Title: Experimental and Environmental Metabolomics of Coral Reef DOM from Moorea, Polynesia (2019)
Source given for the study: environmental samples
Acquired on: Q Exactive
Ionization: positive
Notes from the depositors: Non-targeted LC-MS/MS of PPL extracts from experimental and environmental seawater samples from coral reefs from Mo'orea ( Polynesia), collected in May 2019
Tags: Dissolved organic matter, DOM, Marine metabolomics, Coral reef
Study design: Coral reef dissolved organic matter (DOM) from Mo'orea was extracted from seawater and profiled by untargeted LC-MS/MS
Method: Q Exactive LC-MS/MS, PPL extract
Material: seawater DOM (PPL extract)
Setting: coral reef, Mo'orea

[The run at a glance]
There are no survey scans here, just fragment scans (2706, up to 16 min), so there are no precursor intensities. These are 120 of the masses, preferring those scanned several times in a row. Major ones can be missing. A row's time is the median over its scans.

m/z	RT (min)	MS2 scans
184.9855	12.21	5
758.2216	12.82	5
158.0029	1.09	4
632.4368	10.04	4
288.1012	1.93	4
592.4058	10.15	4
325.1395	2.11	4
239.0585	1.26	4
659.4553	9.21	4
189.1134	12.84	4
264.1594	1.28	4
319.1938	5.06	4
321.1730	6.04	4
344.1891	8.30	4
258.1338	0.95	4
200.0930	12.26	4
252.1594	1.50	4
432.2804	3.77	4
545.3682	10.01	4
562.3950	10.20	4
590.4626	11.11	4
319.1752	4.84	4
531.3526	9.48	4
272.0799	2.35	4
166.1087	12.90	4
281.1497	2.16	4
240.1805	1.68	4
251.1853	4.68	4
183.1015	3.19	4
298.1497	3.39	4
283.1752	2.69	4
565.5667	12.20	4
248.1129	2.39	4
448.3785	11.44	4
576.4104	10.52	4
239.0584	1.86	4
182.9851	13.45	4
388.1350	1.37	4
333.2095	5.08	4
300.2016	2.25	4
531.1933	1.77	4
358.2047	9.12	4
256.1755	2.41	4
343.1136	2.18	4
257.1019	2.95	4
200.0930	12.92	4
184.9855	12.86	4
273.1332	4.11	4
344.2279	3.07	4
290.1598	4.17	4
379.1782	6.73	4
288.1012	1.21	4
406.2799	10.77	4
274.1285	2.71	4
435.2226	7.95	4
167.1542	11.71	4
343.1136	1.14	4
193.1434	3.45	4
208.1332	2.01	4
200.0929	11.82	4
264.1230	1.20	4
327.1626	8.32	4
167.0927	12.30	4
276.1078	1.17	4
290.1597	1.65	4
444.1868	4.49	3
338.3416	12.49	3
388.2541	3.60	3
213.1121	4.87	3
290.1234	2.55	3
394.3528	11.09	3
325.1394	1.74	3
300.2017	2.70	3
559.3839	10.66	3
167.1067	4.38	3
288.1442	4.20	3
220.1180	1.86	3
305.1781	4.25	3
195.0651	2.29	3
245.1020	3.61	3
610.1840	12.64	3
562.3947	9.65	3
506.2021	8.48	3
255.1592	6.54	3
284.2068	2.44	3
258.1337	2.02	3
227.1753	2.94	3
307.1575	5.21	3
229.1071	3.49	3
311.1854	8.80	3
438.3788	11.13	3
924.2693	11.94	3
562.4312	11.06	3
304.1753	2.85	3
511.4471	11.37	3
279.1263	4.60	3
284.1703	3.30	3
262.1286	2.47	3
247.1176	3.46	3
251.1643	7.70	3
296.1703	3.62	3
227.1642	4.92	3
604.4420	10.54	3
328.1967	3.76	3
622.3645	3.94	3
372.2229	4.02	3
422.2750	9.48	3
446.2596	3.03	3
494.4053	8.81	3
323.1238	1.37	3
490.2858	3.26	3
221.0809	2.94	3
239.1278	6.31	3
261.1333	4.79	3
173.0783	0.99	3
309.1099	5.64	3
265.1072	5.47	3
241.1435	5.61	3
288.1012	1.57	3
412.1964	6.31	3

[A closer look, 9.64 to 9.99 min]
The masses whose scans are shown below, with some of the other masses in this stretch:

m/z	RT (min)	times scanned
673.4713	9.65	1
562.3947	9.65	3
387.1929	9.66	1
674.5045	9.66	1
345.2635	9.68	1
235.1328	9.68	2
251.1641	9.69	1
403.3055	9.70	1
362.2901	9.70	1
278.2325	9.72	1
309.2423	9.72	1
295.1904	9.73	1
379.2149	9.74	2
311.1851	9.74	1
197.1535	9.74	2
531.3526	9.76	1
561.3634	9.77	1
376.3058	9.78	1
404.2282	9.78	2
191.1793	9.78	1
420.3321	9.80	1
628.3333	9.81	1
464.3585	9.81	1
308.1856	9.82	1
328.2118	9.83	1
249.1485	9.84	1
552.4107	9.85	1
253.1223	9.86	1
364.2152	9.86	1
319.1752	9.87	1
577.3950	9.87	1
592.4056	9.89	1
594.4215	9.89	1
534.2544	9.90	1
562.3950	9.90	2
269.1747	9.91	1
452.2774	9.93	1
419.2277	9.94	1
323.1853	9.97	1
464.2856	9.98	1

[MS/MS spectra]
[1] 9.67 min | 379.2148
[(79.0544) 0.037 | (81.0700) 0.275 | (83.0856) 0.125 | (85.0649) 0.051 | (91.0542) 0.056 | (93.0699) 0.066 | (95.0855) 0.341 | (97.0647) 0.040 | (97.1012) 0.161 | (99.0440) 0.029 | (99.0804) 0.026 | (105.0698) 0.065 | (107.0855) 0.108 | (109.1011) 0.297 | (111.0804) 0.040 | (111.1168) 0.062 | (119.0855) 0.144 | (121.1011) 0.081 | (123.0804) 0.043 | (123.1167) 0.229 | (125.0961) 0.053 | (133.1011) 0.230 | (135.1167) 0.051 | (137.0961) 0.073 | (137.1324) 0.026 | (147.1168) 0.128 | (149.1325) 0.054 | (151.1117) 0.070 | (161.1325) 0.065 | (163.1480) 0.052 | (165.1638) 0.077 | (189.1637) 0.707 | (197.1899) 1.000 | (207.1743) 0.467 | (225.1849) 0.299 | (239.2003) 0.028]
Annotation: Small ions: 165.1638 C12H21+, 163.1480 C12H19+, 161.1325 C12H17+, 151.1117 C10H15O+, 149.1325 C11H17+, 147.1168 C11H15+, 137.0961 C9H13O+, 135.1167 C10H15+, 133.1011 C10H13+, 125.0961 C8H13O+, 123.1167 C9H15+, 119.0855 C9H11+, 111.1168 C8H15+, 109.1011 C8H13+, 107.0855 C8H11+, 105.0698 C8H9+, 97.1012 C7H13+, 95.0855 C7H11+, 93.0699 C7H9+, 91.0542 C7H7+, 85.0649 C5H9O+, 83.0856 C6H11+, 81.0700 C6H9+. Ranked ion formulas (unconfirmed): C21H32ClN2O2+ 0.29. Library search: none.

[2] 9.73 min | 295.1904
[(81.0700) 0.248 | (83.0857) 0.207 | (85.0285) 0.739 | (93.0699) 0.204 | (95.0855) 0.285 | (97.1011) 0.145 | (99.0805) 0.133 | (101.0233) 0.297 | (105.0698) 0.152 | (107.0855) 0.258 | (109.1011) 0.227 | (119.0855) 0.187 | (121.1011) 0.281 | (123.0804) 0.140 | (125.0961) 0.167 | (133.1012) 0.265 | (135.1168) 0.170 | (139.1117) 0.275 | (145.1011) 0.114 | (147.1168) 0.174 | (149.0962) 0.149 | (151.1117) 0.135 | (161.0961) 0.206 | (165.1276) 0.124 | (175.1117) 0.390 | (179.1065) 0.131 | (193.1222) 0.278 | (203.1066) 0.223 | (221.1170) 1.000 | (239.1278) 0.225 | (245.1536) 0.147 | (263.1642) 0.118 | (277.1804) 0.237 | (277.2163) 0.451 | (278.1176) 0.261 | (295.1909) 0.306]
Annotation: Ion formula C17H27O4+; adduct and structure open.
Peaks:
  295.1909 C17H27O4+ (precursor)
  277.1804 C17H25O3+ (loss of H2O)
  263.1642 C16H23O3+ (loss of CH4O)
  245.1536 C16H21O2+
  239.1278 C13H19O4+ (loss of C4H8)
  221.1170 C13H17O3+ (loss of C4H10O)
  193.1222 C12H17O2+
  179.1065 C11H15O2+
  175.1117 C12H15O+
  165.1276 C11H17O+
  161.0961 C11H13O+
  151.1117 C10H15O+
  149.0962 C10H13O+
  147.1168 C11H15+
  145.1011 C11H13+
  139.1117 C9H15O+
  135.1168 C10H15+
  133.1012 C10H13+
  125.0961 C8H13O+
  123.0804 C8H11O+
  119.0855 C9H11+
  109.1011 C8H13+
  107.0855 C8H11+
  105.0698 C8H9+
  101.0233 C4H5O3+
  99.0805 C6H11O+
  97.1011 C7H13+
  95.0855 C7H11+
  93.0699 C7H9+
  85.0285 C4H5O2+
  83.0857 C6H11+
  81.0700 C6H9+

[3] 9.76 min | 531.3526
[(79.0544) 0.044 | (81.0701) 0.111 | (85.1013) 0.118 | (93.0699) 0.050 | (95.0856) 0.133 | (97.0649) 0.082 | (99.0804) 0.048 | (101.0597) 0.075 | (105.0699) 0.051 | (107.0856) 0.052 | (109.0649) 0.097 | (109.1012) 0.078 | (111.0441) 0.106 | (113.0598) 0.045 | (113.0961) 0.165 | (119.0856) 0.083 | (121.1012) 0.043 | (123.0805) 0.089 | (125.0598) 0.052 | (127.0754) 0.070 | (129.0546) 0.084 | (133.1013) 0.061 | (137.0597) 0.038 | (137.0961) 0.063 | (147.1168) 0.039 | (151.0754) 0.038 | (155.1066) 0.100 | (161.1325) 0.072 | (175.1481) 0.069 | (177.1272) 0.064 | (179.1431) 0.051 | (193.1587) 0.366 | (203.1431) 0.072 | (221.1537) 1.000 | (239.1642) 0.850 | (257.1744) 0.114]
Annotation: Ranked ion formulas (unconfirmed): C28H51O9+ 0.85. Top candidate: [M+H]+ of C28H50O9. If C28H51O9+: peaks explained: 257.1744 C14H25O4+, 239.1642 C14H23O3+, 221.1537 C14H21O2+, 203.1431 C14H19O+, 193.1587 C13H21O+, 179.1431 C12H19O+, 177.1272 C12H17O+, 175.1481 C13H19+, 161.1325 C12H17+, 155.1066 C9H15O2+, 137.0961 C9H13O+, 133.1013 C10H13+, 129.0546 C6H9O3+, 127.0754 C7H11O2+, 125.0598 C7H9O2+, 123.0805 C8H11O+, 119.0856 C9H11+, 113.0961 C7H13O+, 113.0598 C6H9O2+, 111.0441 C6H7O2+, 109.1012 C8H13+, 109.0649 C7H9O+, 107.0856 C8H11+, 105.0699 C8H9+, 101.0597 C5H9O2+, 99.0804 C6H11O+, 97.0649 C6H9O+, 95.0856 C7H11+, 93.0699 C7H9+, 85.1013 C6H13+, 81.0701 C6H9+, 79.0544 C6H7+. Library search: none. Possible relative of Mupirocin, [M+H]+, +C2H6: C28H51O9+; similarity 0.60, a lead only.

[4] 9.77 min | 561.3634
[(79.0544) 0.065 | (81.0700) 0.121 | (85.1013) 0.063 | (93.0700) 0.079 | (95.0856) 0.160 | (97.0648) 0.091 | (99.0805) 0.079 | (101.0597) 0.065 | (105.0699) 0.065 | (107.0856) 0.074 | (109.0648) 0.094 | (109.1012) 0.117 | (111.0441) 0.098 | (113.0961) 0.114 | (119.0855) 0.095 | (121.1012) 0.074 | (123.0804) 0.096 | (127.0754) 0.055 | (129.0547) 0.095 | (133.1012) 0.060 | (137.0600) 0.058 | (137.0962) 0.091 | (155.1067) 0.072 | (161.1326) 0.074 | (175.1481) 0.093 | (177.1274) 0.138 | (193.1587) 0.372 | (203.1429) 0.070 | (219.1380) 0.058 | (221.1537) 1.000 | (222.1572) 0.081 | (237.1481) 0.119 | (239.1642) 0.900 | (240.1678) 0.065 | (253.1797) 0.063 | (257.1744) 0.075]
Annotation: Ranked ion formulas (unconfirmed): C29H53O10+ 0.85. Top candidate: [M+H]+ of C29H52O10. If C29H53O10+: fragment formulas: 257.1744 C14H25O4+, 253.1797 C15H25O3+, 239.1642 C14H23O3+, 237.1481 C14H21O3+, 221.1537 C14H21O2+, 219.1380 C14H19O2+, 203.1429 C14H19O+, 193.1587 C13H21O+, 177.1274 C12H17O+, 175.1481 C13H19+, 161.1326 C12H17+, 155.1067 C9H15O2+, 137.0962 C9H13O+, 137.0600 C8H9O2+, 133.1012 C10H13+, 129.0547 C6H9O3+, 127.0754 C7H11O2+, 123.0804 C8H11O+, 119.0855 C9H11+, 113.0961 C7H13O+, 111.0441 C6H7O2+, 109.1012 C8H13+, 109.0648 C7H9O+, 107.0856 C8H11+, 105.0699 C8H9+, 101.0597 C5H9O2+, 99.0805 C6H11O+, 97.0648 C6H9O+, 95.0856 C7H11+, 93.0700 C7H9+, 85.1013 C6H13+, 81.0700 C6H9+, 79.0544 C6H7+. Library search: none.

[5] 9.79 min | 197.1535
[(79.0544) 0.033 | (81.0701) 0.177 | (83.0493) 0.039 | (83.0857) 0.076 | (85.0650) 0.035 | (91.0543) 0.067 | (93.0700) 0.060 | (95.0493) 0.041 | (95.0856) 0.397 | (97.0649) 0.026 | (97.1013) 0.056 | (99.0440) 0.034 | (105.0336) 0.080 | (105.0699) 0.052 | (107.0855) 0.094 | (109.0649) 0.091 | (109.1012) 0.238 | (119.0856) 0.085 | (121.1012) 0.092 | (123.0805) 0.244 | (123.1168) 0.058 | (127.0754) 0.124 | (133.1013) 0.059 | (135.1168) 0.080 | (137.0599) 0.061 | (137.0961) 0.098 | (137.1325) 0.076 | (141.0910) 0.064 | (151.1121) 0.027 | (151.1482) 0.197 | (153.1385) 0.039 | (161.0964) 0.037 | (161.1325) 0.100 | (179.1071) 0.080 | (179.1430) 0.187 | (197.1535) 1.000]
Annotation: Ion formula C12H21O2+; adduct and structure open.
Peaks:
  197.1535 C12H21O2+ (precursor)
  179.1430 C12H19O+ (loss of H2O)
  161.1325 C12H17+ (loss of 2 H2O)
  151.1482 C11H19+ (loss of CH2O2)
  151.1121 C10H15O+ (loss of C2H6O)
  141.0910 C8H13O2+ (loss of C4H8)
  137.1325 C10H17+ (loss of C2H4O2)
  137.0961 C9H13O+ (loss of C3H8O)
  135.1168 C10H15+ (loss of C2H6O2)
  133.1013 C10H13+
  127.0754 C7H11O2+ (loss of C5H10)
  123.1168 C9H15+ (loss of C3H6O2)
  123.0805 C8H11O+ (loss of C4H10O)
  119.0856 C9H11+
  109.1012 C8H13+ (loss of C4H8O2)
  109.0649 C7H9O+ (loss of C5H12O)
  107.0855 C8H11+ (loss of C4H10O2)
  105.0699 C8H9+
  99.0440 C5H7O2+ (loss of C7H14)
  97.1013 C7H13+
  97.0649 C6H9O+
  95.0856 C7H11+
  95.0493 C6H7O+
  93.0700 C7H9+
  91.0543 C7H7+
  85.0650 C5H9O+
  83.0857 C6H11+
  83.0493 C5H7O+
  81.0701 C6H9+
  79.0544 C6H7+

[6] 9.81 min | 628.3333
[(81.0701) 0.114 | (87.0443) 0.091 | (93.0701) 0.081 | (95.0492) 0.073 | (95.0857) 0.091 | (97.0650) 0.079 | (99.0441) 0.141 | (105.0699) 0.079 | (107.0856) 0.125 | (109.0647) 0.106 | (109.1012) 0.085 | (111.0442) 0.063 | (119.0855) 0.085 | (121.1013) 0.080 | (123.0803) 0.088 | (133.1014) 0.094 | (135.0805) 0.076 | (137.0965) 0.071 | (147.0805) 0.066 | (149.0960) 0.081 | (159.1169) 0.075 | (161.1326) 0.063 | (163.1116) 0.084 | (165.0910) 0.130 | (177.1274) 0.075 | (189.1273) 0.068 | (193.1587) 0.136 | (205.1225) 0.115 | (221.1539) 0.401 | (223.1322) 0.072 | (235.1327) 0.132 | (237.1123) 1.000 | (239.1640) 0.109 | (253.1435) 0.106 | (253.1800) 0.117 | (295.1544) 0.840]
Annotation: Ranked ion formulas (unconfirmed): C31H50NO12+ 0.68. Top candidate: [M+NH4]+ of C31H46O12. If C31H50NO12+: fragments: 295.1544 C16H23O5+, 253.1800 C15H25O3+, 253.1435 C14H21O4+, 239.1640 C14H23O3+, 237.1123 C13H17O4+, 235.1327 C14H19O3+, 223.1322 C13H19O3+, 221.1539 C14H21O2+, 205.1225 C13H17O2+, 193.1587 C13H21O+, 189.1273 C13H17O+, 177.1274 C12H17O+, 165.0910 C10H13O2+, 163.1116 C11H15O+, 161.1326 C12H17+, 159.1169 C12H15+, 149.0960 C10H13O+, 147.0805 C10H11O+, 137.0965 C9H13O+, 135.0805 C9H11O+, 133.1014 C10H13+, 123.0803 C8H11O+, 119.0855 C9H11+, 111.0442 C6H7O2+, 109.1012 C8H13+, 109.0647 C7H9O+, 107.0856 C8H11+, 105.0699 C8H9+, 99.0441 C5H7O2+, 97.0650 C6H9O+, 95.0857 C7H11+, 95.0492 C6H7O+, 93.0701 C7H9+, 87.0443 C4H7O2+, 81.0701 C6H9+. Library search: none.

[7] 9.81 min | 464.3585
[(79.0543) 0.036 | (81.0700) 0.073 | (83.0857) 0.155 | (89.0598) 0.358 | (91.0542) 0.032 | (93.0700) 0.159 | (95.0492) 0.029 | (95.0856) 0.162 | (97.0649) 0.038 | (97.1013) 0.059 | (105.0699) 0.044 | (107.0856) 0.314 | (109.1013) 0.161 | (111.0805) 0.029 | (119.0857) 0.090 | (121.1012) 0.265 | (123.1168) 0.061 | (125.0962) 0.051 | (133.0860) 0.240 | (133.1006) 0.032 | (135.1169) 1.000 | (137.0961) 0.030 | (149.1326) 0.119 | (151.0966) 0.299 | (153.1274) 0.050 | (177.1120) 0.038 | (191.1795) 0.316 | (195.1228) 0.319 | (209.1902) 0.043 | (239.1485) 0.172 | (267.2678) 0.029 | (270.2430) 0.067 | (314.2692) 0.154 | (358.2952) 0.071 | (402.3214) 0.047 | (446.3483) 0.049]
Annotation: Ion formula C24H50NO7+; adduct and structure open.
Peaks:
  446.3483 C24H48NO6+ (loss of H2O)
  402.3214 C22H44NO5+ (loss of C2H6O2)
  358.2952 C20H40NO4+
  314.2692 C18H36NO3+
  270.2430 C16H32NO2+
  239.1485 C10H23O6+
  209.1902 C14H25O+
  195.1228 C8H19O5+
  191.1795 C14H23+
  153.1274 C10H17O+
  151.0966 C6H15O4+
  149.1326 C11H17+
  135.1169 C10H15+
  125.0962 C8H13O+
  123.1168 C9H15+
  119.0857 C9H11+
  109.1013 C8H13+
  107.0856 C8H11+
  105.0699 C8H9+
  97.1013 C7H13+
  95.0856 C7H11+
  93.0700 C7H9+
  83.0857 C6H11+
  81.0700 C6H9+

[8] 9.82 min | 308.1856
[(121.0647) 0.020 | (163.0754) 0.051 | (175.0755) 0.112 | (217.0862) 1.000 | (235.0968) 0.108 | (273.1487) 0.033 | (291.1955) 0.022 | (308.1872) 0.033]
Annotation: Ion formula probably C17H26NO4+. Much of the strong signal is not assigned to this ion.

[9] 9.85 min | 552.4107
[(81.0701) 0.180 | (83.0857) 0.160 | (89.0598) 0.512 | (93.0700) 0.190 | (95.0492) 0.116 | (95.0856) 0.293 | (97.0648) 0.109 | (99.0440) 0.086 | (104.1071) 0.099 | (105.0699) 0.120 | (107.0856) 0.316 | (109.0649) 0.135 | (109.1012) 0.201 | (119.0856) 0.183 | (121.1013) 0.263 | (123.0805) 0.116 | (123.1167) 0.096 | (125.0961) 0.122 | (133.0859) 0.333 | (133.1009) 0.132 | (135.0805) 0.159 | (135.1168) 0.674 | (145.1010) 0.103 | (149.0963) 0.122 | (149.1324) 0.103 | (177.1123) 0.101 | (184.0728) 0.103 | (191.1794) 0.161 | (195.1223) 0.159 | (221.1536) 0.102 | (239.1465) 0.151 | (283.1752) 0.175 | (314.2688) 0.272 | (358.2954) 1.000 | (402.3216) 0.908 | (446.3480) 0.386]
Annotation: C28H58NO9+; most likely C28H57NO9 as [M+H]+. No structure assigned.
Peaks:
  446.3480 C24H48NO6+
  402.3216 C22H44NO5+
  358.2954 C20H40NO4+
  314.2688 C18H36NO3+
  283.1752 C12H27O7+
  221.1536 C14H21O2+
  195.1223 C8H19O5+
  191.1794 C14H23+
  177.1123 C8H17O4+
  149.1324 C11H17+
  149.0963 C10H13O+
  145.1010 C11H13+
  135.1168 C10H15+
  135.0805 C9H11O+
  133.1009 C10H13+
  133.0859 C6H13O3+
  125.0961 C8H13O+
  123.1167 C9H15+
  123.0805 C8H11O+
  119.0856 C9H11+
  109.1012 C8H13+
  109.0649 C7H9O+
  107.0856 C8H11+
  105.0699 C8H9+
  104.1071 C5H14NO+
  99.0440 C5H7O2+
  97.0648 C6H9O+
  95.0856 C7H11+
  95.0492 C6H7O+
  93.0700 C7H9+
  89.0598 C4H9O2+
  83.0857 C6H11+
  81.0701 C6H9+

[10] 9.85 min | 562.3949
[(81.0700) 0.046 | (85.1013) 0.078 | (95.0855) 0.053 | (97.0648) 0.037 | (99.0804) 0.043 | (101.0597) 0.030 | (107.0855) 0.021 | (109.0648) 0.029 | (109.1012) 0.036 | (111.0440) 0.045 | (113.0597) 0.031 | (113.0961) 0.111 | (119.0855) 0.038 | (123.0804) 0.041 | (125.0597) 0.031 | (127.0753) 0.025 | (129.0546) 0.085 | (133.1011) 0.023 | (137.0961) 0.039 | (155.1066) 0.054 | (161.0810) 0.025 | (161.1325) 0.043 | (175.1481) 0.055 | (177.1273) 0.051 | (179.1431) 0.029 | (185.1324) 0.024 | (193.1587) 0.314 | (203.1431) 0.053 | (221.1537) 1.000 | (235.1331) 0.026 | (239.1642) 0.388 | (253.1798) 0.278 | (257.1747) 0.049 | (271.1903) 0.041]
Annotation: C29H56NO9+; most likely C29H52O9 as [M+NH4]+. No structure assigned.
Peaks:
  271.1903 C15H27O4+
  257.1747 C14H25O4+
  253.1798 C15H25O3+
  239.1642 C14H23O3+
  221.1537 C14H21O2+
  203.1431 C14H19O+
  193.1587 C13H21O+
  177.1273 C12H17O+
  175.1481 C13H19+
  161.1325 C12H17+
  155.1066 C9H15O2+
  129.0546 C6H9O3+
  123.0804 C8H11O+
  113.0961 C7H13O+
  111.0440 C6H7O2+
  99.0804 C6H11O+
  95.0855 C7H11+
  85.1013 C6H13+
  81.0700 C6H9+

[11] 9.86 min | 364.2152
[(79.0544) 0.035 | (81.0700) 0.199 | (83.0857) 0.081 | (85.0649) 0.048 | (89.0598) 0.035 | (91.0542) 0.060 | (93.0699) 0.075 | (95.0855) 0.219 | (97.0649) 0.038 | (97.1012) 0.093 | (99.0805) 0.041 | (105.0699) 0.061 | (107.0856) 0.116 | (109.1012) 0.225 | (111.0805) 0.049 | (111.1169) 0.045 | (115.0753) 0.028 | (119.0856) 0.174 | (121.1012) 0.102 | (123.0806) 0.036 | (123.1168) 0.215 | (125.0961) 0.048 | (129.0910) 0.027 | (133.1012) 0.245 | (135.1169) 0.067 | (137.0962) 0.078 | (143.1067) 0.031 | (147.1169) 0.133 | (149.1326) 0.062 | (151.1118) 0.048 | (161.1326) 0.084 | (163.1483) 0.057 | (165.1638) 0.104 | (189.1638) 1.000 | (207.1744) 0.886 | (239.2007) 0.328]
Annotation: Ion formula C17H34NO5S+; adduct and structure open. Class: Carboxylic acids and derivatives.
Peaks:
  239.2007 C15H27O2+
  207.1744 C14H23O+
  189.1638 C14H21+
  165.1638 C12H21+
  163.1483 C12H19+
  161.1326 C12H17+
  151.1118 C10H15O+
  149.1326 C11H17+
  147.1169 C11H15+
  137.0962 C9H13O+
  135.1169 C10H15+
  133.1012 C10H13+
  125.0961 C8H13O+
  123.1168 C9H15+
  119.0856 C9H11+
  111.1169 C8H15+
  111.0805 C7H11O+
  109.1012 C8H13+
  107.0856 C8H11+
  105.0699 C8H9+
  99.0805 C6H11O+
  97.1012 C7H13+
  95.0855 C7H11+
  93.0699 C7H9+
  91.0542 C7H7+
  85.0649 C5H9O+
  83.0857 C6H11+
  81.0700 C6H9+

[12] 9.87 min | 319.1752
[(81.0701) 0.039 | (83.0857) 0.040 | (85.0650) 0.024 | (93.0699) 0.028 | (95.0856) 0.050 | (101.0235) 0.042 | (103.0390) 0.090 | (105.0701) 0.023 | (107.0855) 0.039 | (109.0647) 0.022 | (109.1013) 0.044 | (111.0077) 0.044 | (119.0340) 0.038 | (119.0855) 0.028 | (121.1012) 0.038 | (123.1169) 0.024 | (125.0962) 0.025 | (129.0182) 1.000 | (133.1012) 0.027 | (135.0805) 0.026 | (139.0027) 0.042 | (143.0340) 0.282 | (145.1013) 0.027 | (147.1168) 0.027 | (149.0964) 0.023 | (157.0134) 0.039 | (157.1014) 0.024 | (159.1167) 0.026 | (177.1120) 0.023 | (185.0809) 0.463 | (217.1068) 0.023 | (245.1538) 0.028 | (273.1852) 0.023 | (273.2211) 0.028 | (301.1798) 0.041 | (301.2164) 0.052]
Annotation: C15H27O7+; most likely C15H26O7 as [M+H]+. No structure assigned. Class: Carboxylic acids and derivatives.
Peaks:
  185.0809 C9H13O4+
  143.0340 C6H7O4+
  129.0182 C5H5O4+
  111.0077 C5H3O3+
  109.1013 C8H13+
  103.0390 C4H7O3+
  101.0235 C4H5O3+
  95.0856 C7H11+
  83.0857 C6H11+
Possible structures for C15H26O7 [M+H]+ (probability):
  12% CCCCOC(=O)CC(O)(CC(=O)OCCCC)C(=O)OC (in silico)
  7% CCCCOC(=O)CC(O)(CC(=O)OC)C(=O)OCCCC (in silico)
  3% CCCCOC(CC(=O)OC)(CC(=O)OCCC)C(=O)OC
  78% something else

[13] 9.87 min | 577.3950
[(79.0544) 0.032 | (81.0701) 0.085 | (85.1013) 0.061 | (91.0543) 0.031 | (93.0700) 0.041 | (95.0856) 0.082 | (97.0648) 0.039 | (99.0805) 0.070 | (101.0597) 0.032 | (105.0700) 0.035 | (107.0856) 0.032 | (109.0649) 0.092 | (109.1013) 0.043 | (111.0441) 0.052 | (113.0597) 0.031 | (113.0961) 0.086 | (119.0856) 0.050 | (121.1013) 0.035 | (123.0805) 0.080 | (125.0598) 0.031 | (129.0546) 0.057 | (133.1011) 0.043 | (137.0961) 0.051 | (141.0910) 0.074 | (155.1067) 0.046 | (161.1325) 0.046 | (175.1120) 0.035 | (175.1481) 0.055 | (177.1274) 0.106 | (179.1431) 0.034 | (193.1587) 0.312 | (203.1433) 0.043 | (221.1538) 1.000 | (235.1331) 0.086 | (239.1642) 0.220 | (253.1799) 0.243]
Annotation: Ranked ion formulas (unconfirmed): C30H57O10+ 0.81. Top candidate: [M+H]+ of C30H56O10. If C30H57O10+: assigned ions: 253.1799 C15H25O3+, 239.1642 C14H23O3+, 235.1331 C14H19O3+, 221.1538 C14H21O2+, 203.1433 C14H19O+, 193.1587 C13H21O+, 177.1274 C12H17O+, 175.1481 C13H19+, 161.1325 C12H17+, 155.1067 C9H15O2+, 141.0910 C8H13O2+, 137.0961 C9H13O+, 133.1011 C10H13+, 129.0546 C6H9O3+, 123.0805 C8H11O+, 119.0856 C9H11+, 113.0961 C7H13O+, 111.0441 C6H7O2+, 109.1013 C8H13+, 109.0649 C7H9O+, 99.0805 C6H11O+, 95.0856 C7H11+, 93.0700 C7H9+, 85.1013 C6H13+, 81.0701 C6H9+. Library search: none.

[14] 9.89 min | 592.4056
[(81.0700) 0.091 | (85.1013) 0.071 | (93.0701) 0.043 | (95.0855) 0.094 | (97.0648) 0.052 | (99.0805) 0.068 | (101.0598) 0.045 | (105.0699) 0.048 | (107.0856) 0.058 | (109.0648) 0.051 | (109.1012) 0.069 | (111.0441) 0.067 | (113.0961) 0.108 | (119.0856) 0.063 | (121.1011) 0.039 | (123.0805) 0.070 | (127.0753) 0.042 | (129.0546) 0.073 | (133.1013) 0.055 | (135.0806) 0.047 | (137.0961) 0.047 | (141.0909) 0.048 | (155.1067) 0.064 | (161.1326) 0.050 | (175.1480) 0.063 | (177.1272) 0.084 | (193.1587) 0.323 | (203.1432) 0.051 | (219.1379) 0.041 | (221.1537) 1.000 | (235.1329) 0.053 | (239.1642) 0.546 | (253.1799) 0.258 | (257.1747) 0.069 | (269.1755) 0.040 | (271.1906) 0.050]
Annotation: C30H58NO10+; most likely C30H54O10 as [M+NH4]+. No structure assigned.
Peaks:
  271.1906 C15H27O4+
  269.1755 C15H25O4+
  257.1747 C14H25O4+
  253.1799 C15H25O3+
  239.1642 C14H23O3+
  235.1329 C14H19O3+
  221.1537 C14H21O2+
  219.1379 C14H19O2+
  203.1432 C14H19O+
  193.1587 C13H21O+
  177.1272 C12H17O+
  175.1480 C13H19+
  161.1326 C12H17+
  155.1067 C9H15O2+
  141.0909 C8H13O2+
  137.0961 C9H13O+
  135.0806 C9H11O+
  133.1013 C10H13+
  129.0546 C6H9O3+
  127.0753 C7H11O2+
  123.0805 C8H11O+
  119.0856 C9H11+
  113.0961 C7H13O+
  111.0441 C6H7O2+
  109.1012 C8H13+
  109.0648 C7H9O+
  107.0856 C8H11+
  105.0699 C8H9+
  101.0598 C5H9O2+
  99.0805 C6H11O+
  97.0648 C6H9O+
  95.0855 C7H11+
  93.0701 C7H9+
  85.1013 C6H13+
  81.0700 C6H9+

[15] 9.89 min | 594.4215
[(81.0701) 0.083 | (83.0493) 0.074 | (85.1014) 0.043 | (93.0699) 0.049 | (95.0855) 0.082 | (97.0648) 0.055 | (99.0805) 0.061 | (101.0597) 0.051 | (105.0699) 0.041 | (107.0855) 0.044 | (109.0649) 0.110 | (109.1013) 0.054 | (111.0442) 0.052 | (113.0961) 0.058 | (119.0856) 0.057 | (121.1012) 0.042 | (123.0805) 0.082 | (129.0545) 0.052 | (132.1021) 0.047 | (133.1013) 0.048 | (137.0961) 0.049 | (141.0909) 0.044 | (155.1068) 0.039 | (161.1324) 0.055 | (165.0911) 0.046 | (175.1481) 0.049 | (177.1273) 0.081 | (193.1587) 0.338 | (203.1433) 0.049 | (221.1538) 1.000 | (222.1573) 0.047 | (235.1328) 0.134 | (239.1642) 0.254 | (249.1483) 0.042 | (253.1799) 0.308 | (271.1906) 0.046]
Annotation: Ion formula probably C30H60NO10+. This ion alone may not settle the call.
Peaks:
  271.1906 C15H27O4+
  253.1799 C15H25O3+
  249.1483 C15H21O3+
  239.1642 C14H23O3+
  235.1328 C14H19O3+
  221.1538 C14H21O2+
  203.1433 C14H19O+
  193.1587 C13H21O+
  177.1273 C12H17O+
  175.1481 C13H19+
  165.0911 C10H13O2+
  161.1324 C12H17+
  141.0909 C8H13O2+
  137.0961 C9H13O+
  133.1013 C10H13+
  132.1021 C6H14NO2+
  129.0545 C6H9O3+
  123.0805 C8H11O+
  119.0856 C9H11+
  113.0961 C7H13O+
  111.0442 C6H7O2+
  109.1013 C8H13+
  109.0649 C7H9O+
  107.0855 C8H11+
  105.0699 C8H9+
  101.0597 C5H9O2+
  99.0805 C6H11O+
  97.0648 C6H9O+
  95.0855 C7H11+
  93.0699 C7H9+
  85.1014 C6H13+
  83.0493 C5H7O+
  81.0701 C6H9+

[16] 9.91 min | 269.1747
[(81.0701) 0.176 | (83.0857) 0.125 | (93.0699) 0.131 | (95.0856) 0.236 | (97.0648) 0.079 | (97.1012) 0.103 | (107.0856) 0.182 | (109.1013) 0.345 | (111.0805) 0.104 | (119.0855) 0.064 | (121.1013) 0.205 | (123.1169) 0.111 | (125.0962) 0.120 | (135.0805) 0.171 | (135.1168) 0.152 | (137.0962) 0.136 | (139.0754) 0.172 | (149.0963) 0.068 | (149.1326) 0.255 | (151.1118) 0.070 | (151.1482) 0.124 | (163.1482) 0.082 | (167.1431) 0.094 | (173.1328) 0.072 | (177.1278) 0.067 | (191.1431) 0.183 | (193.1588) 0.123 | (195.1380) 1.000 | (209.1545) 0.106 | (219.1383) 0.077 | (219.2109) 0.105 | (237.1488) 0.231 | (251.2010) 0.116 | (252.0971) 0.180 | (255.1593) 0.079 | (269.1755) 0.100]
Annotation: C15H25O4+; most likely C15H24O4 as [M+H]+. No structure assigned.
Peaks:
  269.1755 C15H25O4+ (precursor)
  255.1593 C14H23O4+ (loss of CH2)
  237.1488 C14H21O3+ (loss of CH4O)
  219.1383 C14H19O2+
  209.1545 C13H21O2+ (loss of C2H4O2)
  195.1380 C12H19O2+ (loss of C3H6O2)
  193.1588 C13H21O+ (loss of C2H4O3)
  191.1431 C13H19O+ (loss of C2H6O3)
  177.1278 C12H17O+ (loss of C3H8O3)
  173.1328 C13H17+
  167.1431 C11H19O+
  163.1482 C12H19+
  151.1482 C11H19+
  151.1118 C10H15O+
  149.1326 C11H17+
  149.0963 C10H13O+
  139.0754 C8H11O2+
  137.0962 C9H13O+
  135.1168 C10H15+
  135.0805 C9H11O+
  125.0962 C8H13O+
  123.1169 C9H15+
  119.0855 C9H11+
  111.0805 C7H11O+
  109.1013 C8H13+
  107.0856 C8H11+
  97.1012 C7H13+
  97.0648 C6H9O+
  95.0856 C7H11+
  93.0699 C7H9+
  83.0857 C6H11+
  81.0701 C6H9+

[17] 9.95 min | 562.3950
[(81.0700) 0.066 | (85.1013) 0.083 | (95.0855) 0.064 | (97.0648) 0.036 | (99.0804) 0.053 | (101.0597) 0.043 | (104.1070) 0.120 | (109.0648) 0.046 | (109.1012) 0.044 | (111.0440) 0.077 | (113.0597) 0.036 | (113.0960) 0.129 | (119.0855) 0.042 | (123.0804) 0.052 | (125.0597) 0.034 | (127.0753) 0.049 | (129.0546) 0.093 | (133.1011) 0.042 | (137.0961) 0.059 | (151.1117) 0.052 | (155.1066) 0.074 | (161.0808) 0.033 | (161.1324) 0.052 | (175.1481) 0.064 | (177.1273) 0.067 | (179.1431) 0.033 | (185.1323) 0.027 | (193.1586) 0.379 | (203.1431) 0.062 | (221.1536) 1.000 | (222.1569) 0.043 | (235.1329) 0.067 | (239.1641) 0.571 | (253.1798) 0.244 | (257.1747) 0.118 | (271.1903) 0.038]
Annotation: C29H56NO9+; most likely C29H52O9 as [M+NH4]+. No structure assigned.
Peaks:
  257.1747 C14H25O4+
  253.1798 C15H25O3+
  239.1641 C14H23O3+
  235.1329 C14H19O3+
  221.1536 C14H21O2+
  203.1431 C14H19O+
  193.1586 C13H21O+
  177.1273 C12H17O+
  175.1481 C13H19+
  161.1324 C12H17+
  155.1066 C9H15O2+
  151.1117 C10H15O+
  137.0961 C9H13O+
  133.1011 C10H13+
  129.0546 C6H9O3+
  127.0753 C7H11O2+
  123.0804 C8H11O+
  119.0855 C9H11+
  113.0960 C7H13O+
  111.0440 C6H7O2+
  109.1012 C8H13+
  109.0648 C7H9O+
  101.0597 C5H9O2+
  99.0804 C6H11O+
  95.0855 C7H11+
  85.1013 C6H13+
  81.0700 C6H9+

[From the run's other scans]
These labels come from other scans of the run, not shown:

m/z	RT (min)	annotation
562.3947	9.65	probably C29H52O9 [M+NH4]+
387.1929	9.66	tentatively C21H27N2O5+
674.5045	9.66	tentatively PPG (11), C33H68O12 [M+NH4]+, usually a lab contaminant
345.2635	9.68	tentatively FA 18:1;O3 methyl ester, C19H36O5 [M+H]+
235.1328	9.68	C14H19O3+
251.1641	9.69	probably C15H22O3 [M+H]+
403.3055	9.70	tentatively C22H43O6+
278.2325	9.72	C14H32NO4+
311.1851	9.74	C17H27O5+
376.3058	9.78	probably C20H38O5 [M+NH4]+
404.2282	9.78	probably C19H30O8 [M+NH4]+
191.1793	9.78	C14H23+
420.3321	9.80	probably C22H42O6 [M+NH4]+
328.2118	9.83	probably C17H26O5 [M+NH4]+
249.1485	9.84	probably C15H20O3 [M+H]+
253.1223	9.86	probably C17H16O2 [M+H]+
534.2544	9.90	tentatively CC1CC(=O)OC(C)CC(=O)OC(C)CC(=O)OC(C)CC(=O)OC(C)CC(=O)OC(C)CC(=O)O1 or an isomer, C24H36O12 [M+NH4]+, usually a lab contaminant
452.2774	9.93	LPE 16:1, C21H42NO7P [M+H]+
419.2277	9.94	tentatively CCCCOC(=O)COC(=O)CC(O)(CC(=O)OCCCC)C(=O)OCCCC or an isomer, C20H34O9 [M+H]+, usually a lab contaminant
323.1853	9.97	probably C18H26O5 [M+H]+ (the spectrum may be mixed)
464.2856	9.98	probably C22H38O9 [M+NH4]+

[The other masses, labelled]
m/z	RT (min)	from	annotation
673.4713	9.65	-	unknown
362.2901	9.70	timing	probably [M+NH4]+ of the molecule that gives 345.2635 (tentatively FA 18:1;O3 methyl ester)
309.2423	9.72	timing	probably [M+H-2H2O]+ of the molecule that gives 345.2635 (tentatively FA 18:1;O3 methyl ester)
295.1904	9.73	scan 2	C17H27O4+
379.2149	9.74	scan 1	unknown
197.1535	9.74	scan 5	C12H21O2+
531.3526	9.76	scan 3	unknown
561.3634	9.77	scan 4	unknown
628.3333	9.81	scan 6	unknown
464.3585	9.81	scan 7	C24H50NO7+
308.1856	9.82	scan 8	tentatively C17H26NO4+ (the spectrum may be mixed)
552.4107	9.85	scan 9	probably C28H57NO9 [M+H]+
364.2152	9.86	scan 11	C17H34NO5S+
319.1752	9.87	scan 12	probably C15H26O7 [M+H]+
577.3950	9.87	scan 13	unknown
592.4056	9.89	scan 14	probably C30H54O10 [M+NH4]+
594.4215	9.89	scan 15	tentatively C30H60NO10+
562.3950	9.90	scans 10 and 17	probably C29H52O9 [M+NH4]+
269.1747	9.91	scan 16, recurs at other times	probably C15H24O4 [M+H]+ (perhaps background, or a peak's tail)

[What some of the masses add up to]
- At 9.68 min, 3 masses probably come from one molecule, tentatively FA 18:1;O3 methyl ester (C19H36O5): 345.2635 [M+H]+, 362.2901 [M+NH4]+ and 309.2423 [M+H-2H2O]+.